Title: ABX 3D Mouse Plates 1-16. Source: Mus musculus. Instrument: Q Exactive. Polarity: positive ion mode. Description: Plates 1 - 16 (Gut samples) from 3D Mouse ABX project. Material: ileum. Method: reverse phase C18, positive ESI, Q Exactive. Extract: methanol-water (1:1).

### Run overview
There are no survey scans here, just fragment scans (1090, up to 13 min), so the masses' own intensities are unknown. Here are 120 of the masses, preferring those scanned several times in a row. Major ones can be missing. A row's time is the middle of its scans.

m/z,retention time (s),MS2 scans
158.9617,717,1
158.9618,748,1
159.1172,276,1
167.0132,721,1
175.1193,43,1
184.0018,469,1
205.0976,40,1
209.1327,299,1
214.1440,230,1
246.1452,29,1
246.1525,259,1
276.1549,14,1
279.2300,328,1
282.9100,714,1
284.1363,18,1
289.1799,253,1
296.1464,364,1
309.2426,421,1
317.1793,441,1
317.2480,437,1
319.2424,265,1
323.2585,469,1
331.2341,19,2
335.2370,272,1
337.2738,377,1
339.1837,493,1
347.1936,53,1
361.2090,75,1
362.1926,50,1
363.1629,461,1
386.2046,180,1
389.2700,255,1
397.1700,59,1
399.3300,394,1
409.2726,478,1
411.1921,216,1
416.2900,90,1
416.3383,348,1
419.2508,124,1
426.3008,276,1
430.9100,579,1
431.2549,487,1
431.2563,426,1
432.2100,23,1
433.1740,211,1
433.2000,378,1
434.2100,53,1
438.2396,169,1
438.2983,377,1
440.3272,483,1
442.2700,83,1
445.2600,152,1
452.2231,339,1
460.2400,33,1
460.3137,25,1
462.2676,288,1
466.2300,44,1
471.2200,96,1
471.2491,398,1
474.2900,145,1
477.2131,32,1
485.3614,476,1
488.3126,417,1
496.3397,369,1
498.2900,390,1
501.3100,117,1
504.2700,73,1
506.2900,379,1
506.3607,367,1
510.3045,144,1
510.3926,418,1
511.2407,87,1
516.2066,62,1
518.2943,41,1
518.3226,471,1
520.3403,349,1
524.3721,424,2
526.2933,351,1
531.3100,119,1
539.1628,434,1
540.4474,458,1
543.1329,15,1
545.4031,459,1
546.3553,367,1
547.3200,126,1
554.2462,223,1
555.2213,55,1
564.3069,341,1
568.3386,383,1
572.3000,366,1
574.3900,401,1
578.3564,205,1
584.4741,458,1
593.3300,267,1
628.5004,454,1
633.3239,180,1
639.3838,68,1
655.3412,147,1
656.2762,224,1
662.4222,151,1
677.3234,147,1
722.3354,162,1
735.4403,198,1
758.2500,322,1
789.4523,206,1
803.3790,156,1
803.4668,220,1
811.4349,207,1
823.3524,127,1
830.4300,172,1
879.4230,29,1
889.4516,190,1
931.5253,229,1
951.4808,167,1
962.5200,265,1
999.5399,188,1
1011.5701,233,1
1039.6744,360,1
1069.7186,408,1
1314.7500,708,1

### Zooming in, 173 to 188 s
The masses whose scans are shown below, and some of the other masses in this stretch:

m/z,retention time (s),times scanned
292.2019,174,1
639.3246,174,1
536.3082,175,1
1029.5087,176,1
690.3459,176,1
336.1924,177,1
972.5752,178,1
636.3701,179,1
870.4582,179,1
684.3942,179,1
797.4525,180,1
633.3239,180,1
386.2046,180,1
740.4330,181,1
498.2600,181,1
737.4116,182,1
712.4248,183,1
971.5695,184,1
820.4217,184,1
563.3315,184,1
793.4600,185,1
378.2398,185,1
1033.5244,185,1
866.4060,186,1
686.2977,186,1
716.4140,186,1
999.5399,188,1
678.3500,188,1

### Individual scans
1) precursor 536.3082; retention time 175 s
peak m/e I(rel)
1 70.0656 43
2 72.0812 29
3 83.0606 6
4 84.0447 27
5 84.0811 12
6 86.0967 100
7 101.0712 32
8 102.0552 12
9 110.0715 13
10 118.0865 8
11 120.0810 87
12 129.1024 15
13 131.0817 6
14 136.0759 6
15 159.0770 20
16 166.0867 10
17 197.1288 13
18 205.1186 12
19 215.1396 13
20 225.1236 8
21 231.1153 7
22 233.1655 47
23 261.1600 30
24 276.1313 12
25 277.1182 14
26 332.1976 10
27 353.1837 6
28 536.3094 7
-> Ion C26H42N5O7+, likely [M+H]+ of C26H41N5O7; structure open. Estimated probability 0.87. Class: Carboxylic acids and derivatives.
Annotated peaks: m/z 70.0656 C4H8N+; m/z 72.0812 C4H10N+; m/z 83.0606 C4H7N2+; m/z 84.0447 C4H6NO+; m/z 84.0811 C5H10N+; m/z 86.0967 C5H12N+; m/z 101.0712 C4H9N2O+; m/z 102.0552 C4H8NO2+; m/z 110.0715 C5H8N3+; m/z 118.0865 C5H12NO2+; m/z 120.0810 C8H10N+; m/z 131.0817 C5H11N2O2+; m/z 136.0759 C8H10NO+; m/z 159.0770 C6H11N2O3+; m/z 166.0867 C9H12NO2+; m/z 197.1288 C10H17N2O2+; m/z 205.1186 C8H17N2O4+; m/z 215.1396 C10H19N2O3+; m/z 225.1236 C11H17N2O3+; m/z 233.1655 C14H21N2O+; m/z 261.1600 C15H21N2O2+; m/z 276.1313 C9H18N5O5+; m/z 277.1182 C14H17N2O4+; m/z 332.1976 C18H26N3O3+; m/z 353.1837 C16H25N4O5+; m/z 536.3094 C26H42N5O7+ (precursor)

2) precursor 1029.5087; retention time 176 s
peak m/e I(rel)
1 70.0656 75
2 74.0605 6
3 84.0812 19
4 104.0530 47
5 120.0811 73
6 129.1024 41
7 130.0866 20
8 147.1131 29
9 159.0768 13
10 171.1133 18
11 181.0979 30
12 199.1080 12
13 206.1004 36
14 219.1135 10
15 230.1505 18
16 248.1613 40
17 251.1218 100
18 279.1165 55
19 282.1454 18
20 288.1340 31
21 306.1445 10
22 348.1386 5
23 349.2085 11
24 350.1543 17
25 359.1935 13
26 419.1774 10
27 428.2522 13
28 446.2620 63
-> Best ion formula, uncertain: C48H73N10O13S+. Estimated probability 0.72.
Chance of each structure for C48H72N10O13S [M+H]+: CSCCC(N)C(=O)NC(Cc1ccccc1)C(=O)NC(C)C(=O)NC(CO)C(=O)NC(Cc1ccccc1)C(=O)N1CCCC1C(=O)NC(C(=O)NC(C(=O)NC(CCCCN)C(=O)O)C(C)O)C(C)O (in silico) 0.12; not listed 0.88
Annotated peaks: m/z 70.0656 C4H8N+; m/z 74.0605 C3H8NO+; m/z 84.0812 C5H10N+; m/z 104.0530 C4H10NS+; m/z 120.0811 C8H10N+; m/z 130.0866 C6H12NO2+; m/z 147.1131 C6H15N2O2+; m/z 159.0768 C6H11N2O3+; m/z 171.1133 C8H15N2O2+; m/z 230.1505 C10H20N3O3+; m/z 349.2085 C14H29N4O6+

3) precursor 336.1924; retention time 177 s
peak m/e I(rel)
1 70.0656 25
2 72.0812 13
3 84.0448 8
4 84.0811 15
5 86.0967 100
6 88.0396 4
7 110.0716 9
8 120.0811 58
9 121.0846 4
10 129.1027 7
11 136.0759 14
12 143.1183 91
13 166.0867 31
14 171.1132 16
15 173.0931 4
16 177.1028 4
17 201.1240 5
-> Ion C17H26N3O4+, likely [M+H]+ of C17H25N3O4; structure open. Estimated probability 0.96.
Chance of each structure for C17H25N3O4 [M+H]+: Gly-Ile-Phe, CCC(C)C(NC(=O)CN)C(=O)NC(Cc1ccccc1)C(=O)O 0.22; Gly-Leu-Phe, CC(C)CC(NC(=O)CN)C(=O)NC(Cc1ccccc1)C(=O)O 0.19; not listed 0.59
Annotated peaks: m/z 70.0656 C4H8N+; m/z 72.0812 C4H10N+; m/z 84.0448 C4H6NO+; m/z 84.0811 C5H10N+; m/z 86.0967 C5H12N+; m/z 88.0396 C3H6NO2+; m/z 110.0716 C5H8N3+; m/z 120.0811 C8H10N+; m/z 136.0759 C8H10NO+; m/z 143.1183 C7H15N2O+; m/z 166.0867 C9H12NO2+; m/z 171.1132 C8H15N2O2+; m/z 173.0931 C7H13N2O3+; m/z 177.1028 C10H13N2O+; m/z 201.1240 C9H17N2O3+

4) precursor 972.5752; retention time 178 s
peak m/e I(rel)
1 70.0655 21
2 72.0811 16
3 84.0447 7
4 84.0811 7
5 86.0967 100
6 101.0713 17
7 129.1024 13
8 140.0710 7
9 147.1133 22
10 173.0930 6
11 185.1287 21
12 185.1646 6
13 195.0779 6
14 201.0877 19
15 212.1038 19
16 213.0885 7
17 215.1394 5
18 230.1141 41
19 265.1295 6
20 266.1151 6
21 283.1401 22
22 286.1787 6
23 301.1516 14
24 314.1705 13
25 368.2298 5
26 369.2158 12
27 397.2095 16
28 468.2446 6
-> Low-mass fragments fit 147.1133 C6H15N2O2+, 140.0710 C7H10NO2+, 101.0713 C4H9N2O+, 86.0967 C5H12N+, 84.0811 C5H10N+, 84.0447 C4H6NO+, 72.0811 C4H10N+, 70.0655 C4H8N+. Often a marker: 86.0967 (leucine or isoleucine immonium), 70.0655 (proline immonium); isomers are possible.

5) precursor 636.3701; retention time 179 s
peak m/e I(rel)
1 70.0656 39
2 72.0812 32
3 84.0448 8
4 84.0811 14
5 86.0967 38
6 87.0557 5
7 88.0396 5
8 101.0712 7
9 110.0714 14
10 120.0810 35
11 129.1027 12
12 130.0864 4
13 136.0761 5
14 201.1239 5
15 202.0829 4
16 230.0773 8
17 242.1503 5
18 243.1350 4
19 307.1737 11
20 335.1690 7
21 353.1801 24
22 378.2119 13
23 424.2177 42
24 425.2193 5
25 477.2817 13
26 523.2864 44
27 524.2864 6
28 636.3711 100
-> Ion C28H51N7NaO8+, likely [M+Na]+ of C28H51N7O8; structure open. Another ion of the same compound would help confirm this. Estimated probability 0.78.
Annotated peaks: m/z 70.0656 C4H8N+; m/z 72.0812 C4H10N+; m/z 84.0448 C4H6NO+; m/z 84.0811 C5H10N+; m/z 86.0967 C5H12N+; m/z 87.0557 C3H7N2O+; m/z 88.0396 C3H6NO2+; m/z 101.0712 C4H9N2O+; m/z 110.0714 C5H8N3+; m/z 120.0810 C8H10N+; m/z 130.0864 C6H12NO2+; m/z 136.0761 C8H10NO+; m/z 201.1239 C9H17N2O3+; m/z 202.0829 C7H12N3O4+; m/z 242.1503 C11H20N3O3+; m/z 636.3711 C28H51N7NaO8+ (precursor)

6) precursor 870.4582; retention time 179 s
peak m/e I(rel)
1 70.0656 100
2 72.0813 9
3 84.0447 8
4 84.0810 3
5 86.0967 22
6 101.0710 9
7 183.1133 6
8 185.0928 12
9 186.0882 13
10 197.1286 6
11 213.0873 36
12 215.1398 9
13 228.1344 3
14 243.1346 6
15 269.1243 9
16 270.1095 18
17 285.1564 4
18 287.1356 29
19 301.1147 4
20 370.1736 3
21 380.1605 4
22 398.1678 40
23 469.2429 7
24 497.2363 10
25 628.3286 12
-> Ion C38H64N9O14+, likely [M+H]+ of C38H63N9O14; structure open. Estimated probability 0.74. Class: Polypeptides.
Annotated peaks: m/z 70.0656 C4H8N+; m/z 72.0813 C4H10N+; m/z 84.0447 C4H6NO+; m/z 86.0967 C5H12N+; m/z 101.0710 C4H9N2O+; m/z 183.1133 C9H15N2O2+; m/z 185.0928 C8H13N2O3+; m/z 186.0882 C7H12N3O3+; m/z 197.1286 C10H17N2O2+; m/z 213.0873 C9H13N2O4+; m/z 215.1398 C10H19N2O3+; m/z 243.1346 C11H19N2O4+; m/z 287.1356 C11H19N4O5+

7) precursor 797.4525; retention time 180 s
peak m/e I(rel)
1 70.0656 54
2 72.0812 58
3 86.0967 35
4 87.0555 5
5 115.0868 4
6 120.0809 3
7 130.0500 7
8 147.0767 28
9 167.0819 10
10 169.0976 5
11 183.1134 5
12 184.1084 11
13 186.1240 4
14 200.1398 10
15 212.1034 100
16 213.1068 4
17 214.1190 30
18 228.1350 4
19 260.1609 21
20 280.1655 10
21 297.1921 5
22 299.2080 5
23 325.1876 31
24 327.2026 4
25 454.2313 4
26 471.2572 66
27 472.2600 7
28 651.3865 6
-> Ion C35H61N10O11+, likely [M+H]+ of C35H60N10O11; structure open. Estimated probability 0.77. Class: Polypeptides.
Annotated peaks: m/z 70.0656 C4H8N+; m/z 72.0812 C4H10N+; m/z 86.0967 C5H12N+; m/z 87.0555 C3H7N2O+; m/z 130.0500 C5H8NO3+; m/z 147.0767 C5H11N2O3+; m/z 167.0819 C8H11N2O2+; m/z 169.0976 C8H13N2O2+; m/z 183.1134 C9H15N2O2+; m/z 184.1084 C8H14N3O2+; m/z 186.1240 C8H16N3O2+; m/z 200.1398 C9H18N3O2+; m/z 212.1034 C9H14N3O3+; m/z 214.1190 C9H16N3O3+; m/z 228.1350 C10H18N3O3+; m/z 260.1609 C11H22N3O4+; m/z 280.1655 C14H22N3O3+; m/z 299.2080 C14H27N4O3+

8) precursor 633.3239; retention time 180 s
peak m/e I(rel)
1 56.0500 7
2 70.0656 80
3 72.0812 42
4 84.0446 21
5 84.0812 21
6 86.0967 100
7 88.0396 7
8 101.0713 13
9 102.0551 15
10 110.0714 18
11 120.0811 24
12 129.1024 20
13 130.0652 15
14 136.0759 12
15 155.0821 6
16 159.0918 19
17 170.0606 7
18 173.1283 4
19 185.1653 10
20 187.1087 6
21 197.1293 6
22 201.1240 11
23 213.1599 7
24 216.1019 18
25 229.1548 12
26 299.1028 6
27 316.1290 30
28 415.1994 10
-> Ion C30H45N6O9+, likely [M+H]+ of C30H44N6O9; structure open. A better scan would help confirm this. Estimated probability 0.90.
Annotated peaks: m/z 56.0500 C3H6N+; m/z 70.0656 C4H8N+; m/z 72.0812 C4H10N+; m/z 84.0446 C4H6NO+; m/z 84.0812 C5H10N+; m/z 86.0967 C5H12N+; m/z 88.0396 C3H6NO2+; m/z 101.0713 C4H9N2O+; m/z 102.0551 C4H8NO2+; m/z 110.0714 C5H8N3+; m/z 120.0811 C8H10N+; m/z 130.0652 C9H8N+; m/z 136.0759 C8H10NO+; m/z 155.0821 C7H11N2O2+; m/z 159.0918 C10H11N2+; m/z 170.0606 C11H8NO+; m/z 185.1653 C10H21N2O+; m/z 187.1087 C8H15N2O3+; m/z 197.1293 C10H17N2O2+; m/z 201.1240 C9H17N2O3+; m/z 213.1599 C11H21N2O2+; m/z 216.1019 C13H14NO2+; m/z 229.1548 C11H21N2O3+; m/z 299.1028 C16H15N2O4+; m/z 316.1290 C16H18N3O4+; m/z 415.1994 C21H27N4O5+

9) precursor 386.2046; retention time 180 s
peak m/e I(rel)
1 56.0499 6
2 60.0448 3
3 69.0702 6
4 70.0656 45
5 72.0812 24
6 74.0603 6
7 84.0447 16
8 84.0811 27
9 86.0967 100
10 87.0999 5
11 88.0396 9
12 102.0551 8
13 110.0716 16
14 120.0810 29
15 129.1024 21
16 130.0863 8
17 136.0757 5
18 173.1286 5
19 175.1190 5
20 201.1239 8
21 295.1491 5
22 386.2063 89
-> Best ion formula, uncertain: C19H29N3NaO4+. Another ion of the same compound would help confirm this. Estimated probability 0.63.
Annotated peaks: m/z 56.0499 C3H6N+; m/z 69.0702 C5H9+; m/z 70.0656 C4H8N+; m/z 72.0812 C4H10N+; m/z 74.0603 C3H8NO+; m/z 84.0447 C4H6NO+; m/z 84.0811 C5H10N+; m/z 86.0967 C5H12N+; m/z 88.0396 C3H6NO2+; m/z 102.0551 C4H8NO2+; m/z 110.0716 C5H8N3+; m/z 120.0810 C8H10N+; m/z 130.0863 C6H12NO2+; m/z 136.0757 C8H10NO+; m/z 173.1286 C8H17N2O2+; m/z 201.1239 C9H17N2O3+; m/z 386.2063 C19H29N3NaO4+ (precursor)

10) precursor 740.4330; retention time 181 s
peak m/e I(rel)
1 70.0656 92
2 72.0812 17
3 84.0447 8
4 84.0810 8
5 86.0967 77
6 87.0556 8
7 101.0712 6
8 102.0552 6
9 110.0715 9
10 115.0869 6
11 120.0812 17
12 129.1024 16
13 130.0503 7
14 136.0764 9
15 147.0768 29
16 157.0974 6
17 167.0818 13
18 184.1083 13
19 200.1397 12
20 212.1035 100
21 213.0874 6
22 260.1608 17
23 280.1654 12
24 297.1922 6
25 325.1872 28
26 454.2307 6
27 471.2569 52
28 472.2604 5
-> Low-mass fragments fit 167.0818 C8H11N2O2+, 157.0974 C7H13N2O2+, 147.0768 C5H11N2O3+, 136.0764 C8H10NO+, 130.0503 C5H8NO3+, 120.0812 C8H10N+, 115.0869 C5H11N2O+, 110.0715 C5H8N3+, 102.0552 C4H8NO2+, 101.0712 C4H9N2O+, 87.0556 C3H7N2O+, 86.0967 C5H12N+, 84.0810 C5H10N+, 84.0447 C4H6NO+, 72.0812 C4H10N+, 70.0656 C4H8N+. Often a marker: 120.0812 (phenylalanine immonium), 86.0967 (leucine or isoleucine immonium), 70.0656 (proline immonium); isomers are possible.

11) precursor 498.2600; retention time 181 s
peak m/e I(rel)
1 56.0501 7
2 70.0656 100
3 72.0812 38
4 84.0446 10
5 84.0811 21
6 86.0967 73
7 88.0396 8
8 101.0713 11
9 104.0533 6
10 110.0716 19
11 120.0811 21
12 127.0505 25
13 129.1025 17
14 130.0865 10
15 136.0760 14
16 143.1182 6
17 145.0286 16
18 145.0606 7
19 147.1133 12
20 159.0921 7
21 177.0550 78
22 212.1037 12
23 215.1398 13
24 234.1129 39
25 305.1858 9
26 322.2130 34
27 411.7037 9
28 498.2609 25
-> Ion C27H36N3O6+, likely [M+H]+ of C27H35N3O6; structure open. Estimated probability 0.96.
Chance of each structure for C27H35N3O6 [M+H]+: Di-feruloyl-spermidine, COc1cc(C=CC(=O)NCCCCNCCCNC(=O)C=Cc2ccc(O)c(OC)c2)ccc1O 0.12; COc1cc(C=CC(=O)NCCCN(CCCCN)C(=O)C=Cc2ccc(O)c(OC)c2)ccc1O 0.05; COc1cc(C=CC(=O)NCCCCN(CCCN)C(=O)C=Cc2ccc(O)c(OC)c2)ccc1O 0.04; not listed 0.79
Annotated peaks: m/z 56.0501 C3H6N+; m/z 70.0656 C4H8N+; m/z 72.0812 C4H10N+; m/z 84.0446 C4H6NO+; m/z 84.0811 C5H10N+; m/z 86.0967 C5H12N+; m/z 88.0396 C3H6NO2+; m/z 101.0713 C4H9N2O+; m/z 110.0716 C5H8N3+; m/z 120.0811 C8H10N+; m/z 127.0505 C5H7N2O2+; m/z 130.0865 C6H12NO2+; m/z 136.0760 C8H10NO+; m/z 143.1182 C7H15N2O+; m/z 145.0286 C9H5O2+; m/z 145.0606 C5H9N2O3+; m/z 147.1133 C6H15N2O2+; m/z 159.0921 C10H11N2+; m/z 177.0550 C10H9O3+; m/z 212.1037 C9H14N3O3+; m/z 215.1398 C10H19N2O3+; m/z 234.1129 C13H16NO3+; m/z 305.1858 C17H25N2O3+; m/z 322.2130 C17H28N3O3+; m/z 498.2609 C27H36N3O6+ (precursor)

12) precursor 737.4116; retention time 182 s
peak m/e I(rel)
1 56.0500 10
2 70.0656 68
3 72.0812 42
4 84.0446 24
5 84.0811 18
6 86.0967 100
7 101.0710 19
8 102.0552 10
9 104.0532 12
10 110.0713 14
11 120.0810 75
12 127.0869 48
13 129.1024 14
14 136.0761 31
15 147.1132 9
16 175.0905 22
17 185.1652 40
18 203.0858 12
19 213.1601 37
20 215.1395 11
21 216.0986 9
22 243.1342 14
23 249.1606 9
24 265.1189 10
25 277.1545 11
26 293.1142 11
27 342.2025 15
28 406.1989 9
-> Best ion formula, uncertain: C35H57N6O11+. A better scan would help confirm this. Estimated probability 0.72.
Annotated peaks: m/z 56.0500 C3H6N+; m/z 70.0656 C4H8N+; m/z 72.0812 C4H10N+; m/z 84.0446 C4H6NO+; m/z 84.0811 C5H10N+; m/z 86.0967 C5H12N+; m/z 101.0710 C4H9N2O+; m/z 102.0552 C4H8NO2+; m/z 110.0713 C5H8N3+; m/z 120.0810 C8H10N+; m/z 127.0869 C6H11N2O+; m/z 136.0761 C8H10NO+; m/z 147.1132 C6H15N2O2+; m/z 185.1652 C10H21N2O+; m/z 203.0858 C16H11+; m/z 213.1601 C11H21N2O2+; m/z 215.1395 C10H19N2O3+; m/z 216.0986 C8H14N3O4+; m/z 243.1342 C11H19N2O4+; m/z 249.1606 C14H21N2O2+; m/z 265.1189 C13H17N2O4+; m/z 277.1545 C15H21N2O3+; m/z 342.2025 C16H28N3O5+; m/z 406.1989 C20H28N3O6+

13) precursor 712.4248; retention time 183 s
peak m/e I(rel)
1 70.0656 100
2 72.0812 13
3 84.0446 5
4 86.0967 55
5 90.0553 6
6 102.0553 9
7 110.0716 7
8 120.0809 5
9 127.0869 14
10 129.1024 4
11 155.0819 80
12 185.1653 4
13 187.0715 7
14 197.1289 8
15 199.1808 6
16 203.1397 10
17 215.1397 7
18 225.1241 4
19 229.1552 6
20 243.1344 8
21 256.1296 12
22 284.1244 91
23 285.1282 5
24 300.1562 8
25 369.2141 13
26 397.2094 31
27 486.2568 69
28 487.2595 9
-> Ion C33H58N7O10+, likely [M+H]+ of C33H57N7O10; structure open. Estimated probability 0.86.
Annotated peaks: m/z 70.0656 C4H8N+; m/z 72.0812 C4H10N+; m/z 84.0446 C4H6NO+; m/z 86.0967 C5H12N+; m/z 90.0553 C3H8NO2+; m/z 102.0553 C4H8NO2+; m/z 110.0716 C5H8N3+; m/z 120.0809 C8H10N+; m/z 127.0869 C6H11N2O+; m/z 155.0819 C7H11N2O2+; m/z 185.1653 C10H21N2O+; m/z 187.0715 C7H11N2O4+; m/z 197.1289 C10H17N2O2+; m/z 199.1808 C11H23N2O+; m/z 203.1397 C9H19N2O3+; m/z 215.1397 C10H19N2O3+; m/z 225.1241 C11H17N2O3+; m/z 229.1552 C11H21N2O3+; m/z 243.1344 C11H19N2O4+; m/z 256.1296 C11H18N3O4+; m/z 284.1244 C12H18N3O5+; m/z 486.2568 C21H36N5O8+

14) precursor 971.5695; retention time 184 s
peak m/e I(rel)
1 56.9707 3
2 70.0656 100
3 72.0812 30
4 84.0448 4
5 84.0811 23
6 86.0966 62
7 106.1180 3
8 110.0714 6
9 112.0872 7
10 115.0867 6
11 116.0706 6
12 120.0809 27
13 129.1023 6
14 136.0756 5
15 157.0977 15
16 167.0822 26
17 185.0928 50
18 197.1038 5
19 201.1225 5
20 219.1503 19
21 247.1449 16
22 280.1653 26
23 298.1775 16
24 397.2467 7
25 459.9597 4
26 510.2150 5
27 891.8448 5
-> Best ion formula, uncertain: C46H75N12O11+. Estimated probability 0.64.
Annotated peaks: m/z 70.0656 C4H8N+; m/z 72.0812 C4H10N+; m/z 84.0811 C5H10N+; m/z 86.0966 C5H12N+; m/z 110.0714 C5H8N3+; m/z 112.0872 C5H10N3+; m/z 115.0867 C5H11N2O+; m/z 116.0706 C5H10NO2+; m/z 120.0809 C8H10N+; m/z 136.0756 C8H10NO+; m/z 157.0977 C7H13N2O2+; m/z 167.0822 C8H11N2O2+; m/z 185.0928 C8H13N2O3+; m/z 197.1038 C8H13N4O2+; m/z 219.1503 C13H19N2O+; m/z 247.1449 C14H19N2O2+; m/z 280.1653 C14H22N3O3+

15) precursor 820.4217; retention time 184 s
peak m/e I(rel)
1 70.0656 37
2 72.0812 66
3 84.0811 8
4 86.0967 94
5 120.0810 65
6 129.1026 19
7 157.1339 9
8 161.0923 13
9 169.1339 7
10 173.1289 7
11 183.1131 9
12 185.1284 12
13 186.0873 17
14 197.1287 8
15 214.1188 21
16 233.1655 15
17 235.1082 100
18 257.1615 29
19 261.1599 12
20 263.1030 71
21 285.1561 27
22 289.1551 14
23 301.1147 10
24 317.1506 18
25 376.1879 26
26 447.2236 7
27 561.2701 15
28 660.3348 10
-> Low-mass fragments fit 173.1289 C8H17N2O2+, 169.1339 C9H17N2O+, 161.0923 C6H13N2O3+, 157.1339 C8H17N2O+, 120.0810 C8H10N+, 86.0967 C5H12N+, 84.0811 C5H10N+, 72.0812 C4H10N+, 70.0656 C4H8N+. Often a marker: 120.0810 (phenylalanine immonium), 86.0967 (leucine or isoleucine immonium), 70.0656 (proline immonium); isomers are possible.

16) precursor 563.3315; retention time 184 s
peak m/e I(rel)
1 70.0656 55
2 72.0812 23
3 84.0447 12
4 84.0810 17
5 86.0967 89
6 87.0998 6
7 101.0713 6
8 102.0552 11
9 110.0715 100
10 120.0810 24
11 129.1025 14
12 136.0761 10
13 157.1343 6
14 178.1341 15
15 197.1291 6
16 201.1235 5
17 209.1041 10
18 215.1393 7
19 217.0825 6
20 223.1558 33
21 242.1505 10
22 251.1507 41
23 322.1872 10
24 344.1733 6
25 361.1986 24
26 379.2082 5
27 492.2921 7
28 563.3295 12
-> Best ion formula, uncertain: C26H43N8O6+. Another ion of the same compound would help confirm this. Estimated probability 0.65.
Annotated peaks: m/z 70.0656 C4H8N+; m/z 72.0812 C4H10N+; m/z 84.0447 C4H6NO+; m/z 84.0810 C5H10N+; m/z 86.0967 C5H12N+; m/z 101.0713 C4H9N2O+; m/z 102.0552 C4H8NO2+; m/z 110.0715 C5H8N3+; m/z 120.0810 C8H10N+; m/z 136.0761 C8H10NO+; m/z 157.1343 C8H17N2O+; m/z 178.1341 C10H16N3+; m/z 197.1291 C10H17N2O2+; m/z 201.1235 C9H17N2O3+; m/z 209.1041 C9H13N4O2+; m/z 215.1393 C10H19N2O3+; m/z 217.0825 C8H13N2O5+; m/z 223.1558 C11H19N4O+; m/z 242.1505 C11H20N3O3+; m/z 251.1507 C12H19N4O2+; m/z 322.1872 C15H24N5O3+; m/z 344.1733 C17H22N5O3+; m/z 361.1986 C17H25N6O3+; m/z 379.2082 C17H27N6O4+; m/z 492.2921 C23H38N7O5+; m/z 563.3295 C26H43N8O6+ (precursor)

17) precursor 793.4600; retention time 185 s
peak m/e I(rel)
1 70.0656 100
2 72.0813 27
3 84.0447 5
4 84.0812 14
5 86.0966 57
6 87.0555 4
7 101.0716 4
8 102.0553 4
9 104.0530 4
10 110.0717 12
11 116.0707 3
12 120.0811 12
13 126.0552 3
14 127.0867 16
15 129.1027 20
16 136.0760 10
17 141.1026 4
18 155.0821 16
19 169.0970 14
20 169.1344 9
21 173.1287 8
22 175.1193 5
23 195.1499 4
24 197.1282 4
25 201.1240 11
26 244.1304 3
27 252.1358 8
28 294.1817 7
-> Low-mass fragments fit 173.1287 C8H17N2O2+, 169.1344 C9H17N2O+, 155.0821 C7H11N2O2+, 136.0760 C8H10NO+, 127.0867 C6H11N2O+, 120.0811 C8H10N+, 110.0717 C5H8N3+, 86.0966 C5H12N+, 84.0812 C5H10N+, 72.0813 C4H10N+, 70.0656 C4H8N+. Often a marker: 86.0966 (leucine or isoleucine immonium), 70.0656 (proline immonium); isomers are possible.

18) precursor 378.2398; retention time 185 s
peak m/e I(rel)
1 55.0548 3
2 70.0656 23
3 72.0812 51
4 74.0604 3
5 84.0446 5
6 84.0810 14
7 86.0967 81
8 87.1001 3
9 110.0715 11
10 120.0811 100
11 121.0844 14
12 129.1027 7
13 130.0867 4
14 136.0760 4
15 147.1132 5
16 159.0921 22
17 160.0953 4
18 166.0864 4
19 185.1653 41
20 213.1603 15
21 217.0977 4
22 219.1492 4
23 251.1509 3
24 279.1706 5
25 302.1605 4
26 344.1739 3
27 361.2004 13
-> Ion C20H32N3O4+, likely [M+H]+ of C20H31N3O4; structure open. Estimated probability 0.96. Class: Polypeptides.
Chance of each structure for C20H31N3O4 [M+H]+: Val-Leu-Phe, CC(C)CC(NC(=O)C(N)C(C)C)C(=O)NC(Cc1ccccc1)C(=O)O 0.19; Val-Ile-Phe, CCC(C)C(NC(=O)C(N)C(C)C)C(=O)NC(Cc1ccccc1)C(=O)O 0.08; not listed 0.73
Annotated peaks: m/z 70.0656 C4H8N+; m/z 72.0812 C4H10N+; m/z 84.0446 C4H6NO+; m/z 84.0810 C5H10N+; m/z 86.0967 C5H12N+; m/z 110.0715 C5H8N3+; m/z 120.0811 C8H10N+; m/z 136.0760 C8H10NO+; m/z 147.1132 C6H15N2O2+; m/z 159.0921 C10H11N2+; m/z 166.0864 C9H12NO2+; m/z 185.1653 C10H21N2O+; m/z 213.1603 C11H21N2O2+; m/z 219.1492 C13H19N2O+; m/z 279.1706 C15H23N2O3+

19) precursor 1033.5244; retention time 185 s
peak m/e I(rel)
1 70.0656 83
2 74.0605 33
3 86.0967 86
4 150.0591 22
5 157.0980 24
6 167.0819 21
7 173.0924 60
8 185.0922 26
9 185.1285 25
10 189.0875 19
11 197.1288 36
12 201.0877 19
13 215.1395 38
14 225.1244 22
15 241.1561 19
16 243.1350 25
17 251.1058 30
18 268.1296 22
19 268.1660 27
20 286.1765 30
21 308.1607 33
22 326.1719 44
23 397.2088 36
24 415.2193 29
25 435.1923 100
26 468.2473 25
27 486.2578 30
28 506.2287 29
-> Low-mass fragments fit 173.0924 C7H13N2O3+, 167.0819 C8H11N2O2+, 157.0980 C7H13N2O2+, 86.0967 C5H12N+, 74.0605 C3H8NO+, 70.0656 C4H8N+. Often a marker: 86.0967 (leucine or isoleucine immonium), 70.0656 (proline immonium); isomers are possible.

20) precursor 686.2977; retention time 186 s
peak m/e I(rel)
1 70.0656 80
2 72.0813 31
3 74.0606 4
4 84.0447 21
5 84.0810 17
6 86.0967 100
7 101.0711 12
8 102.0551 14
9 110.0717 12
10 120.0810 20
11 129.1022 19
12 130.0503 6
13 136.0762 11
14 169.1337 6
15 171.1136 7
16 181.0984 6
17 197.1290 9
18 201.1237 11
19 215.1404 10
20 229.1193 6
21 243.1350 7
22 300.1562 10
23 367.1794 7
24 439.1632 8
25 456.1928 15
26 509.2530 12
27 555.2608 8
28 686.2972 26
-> Best ion formula, uncertain: C26H45N7NaO13+. Another ion of the same compound would help confirm this. Estimated probability 0.57.
Annotated peaks: m/z 70.0656 C4H8N+; m/z 72.0813 C4H10N+; m/z 84.0447 C4H6NO+; m/z 84.0810 C5H10N+; m/z 86.0967 C5H12N+; m/z 101.0711 C4H9N2O+; m/z 102.0551 C4H8NO2+; m/z 110.0717 C5H8N3+; m/z 120.0810 C8H10N+; m/z 130.0503 C5H8NO3+; m/z 136.0762 C8H10NO+; m/z 169.1337 C9H17N2O+; m/z 171.1136 C8H15N2O2+; m/z 197.1290 C10H17N2O2+; m/z 201.1237 C9H17N2O3+; m/z 439.1632 C10H27N6O13+; m/z 555.2608 C18H40N6NaO12+; m/z 686.2972 C26H45N7NaO13+ (precursor)

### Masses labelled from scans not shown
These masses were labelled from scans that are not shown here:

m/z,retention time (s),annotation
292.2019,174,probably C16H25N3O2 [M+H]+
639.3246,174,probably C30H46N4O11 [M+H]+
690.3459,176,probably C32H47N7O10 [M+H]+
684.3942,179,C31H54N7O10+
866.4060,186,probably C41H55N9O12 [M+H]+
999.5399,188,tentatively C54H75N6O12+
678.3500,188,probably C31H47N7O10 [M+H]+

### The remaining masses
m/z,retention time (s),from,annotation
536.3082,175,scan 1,probably C26H41N5O7 [M+H]+
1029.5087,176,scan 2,tentatively C48H73N10O13S+
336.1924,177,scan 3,probably C17H25N3O4 [M+H]+
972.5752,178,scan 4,no label
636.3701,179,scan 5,probably C28H51N7O8 [M+Na]+
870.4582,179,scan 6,probably C38H63N9O14 [M+H]+
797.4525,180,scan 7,probably C35H60N10O11 [M+H]+
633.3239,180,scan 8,probably C30H44N6O9 [M+H]+
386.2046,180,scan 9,tentatively C19H29N3NaO4+
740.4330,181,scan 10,no label
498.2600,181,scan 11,probably C27H35N3O6 [M+H]+
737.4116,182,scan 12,tentatively C35H57N6O11+
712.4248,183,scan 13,probably C33H57N7O10 [M+H]+
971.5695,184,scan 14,tentatively C46H75N12O11+
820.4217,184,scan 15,no label
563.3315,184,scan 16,tentatively C26H43N8O6+
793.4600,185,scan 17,no label
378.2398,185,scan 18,probably C20H31N3O4 [M+H]+
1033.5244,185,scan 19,no label
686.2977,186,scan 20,tentatively C26H45N7NaO13+
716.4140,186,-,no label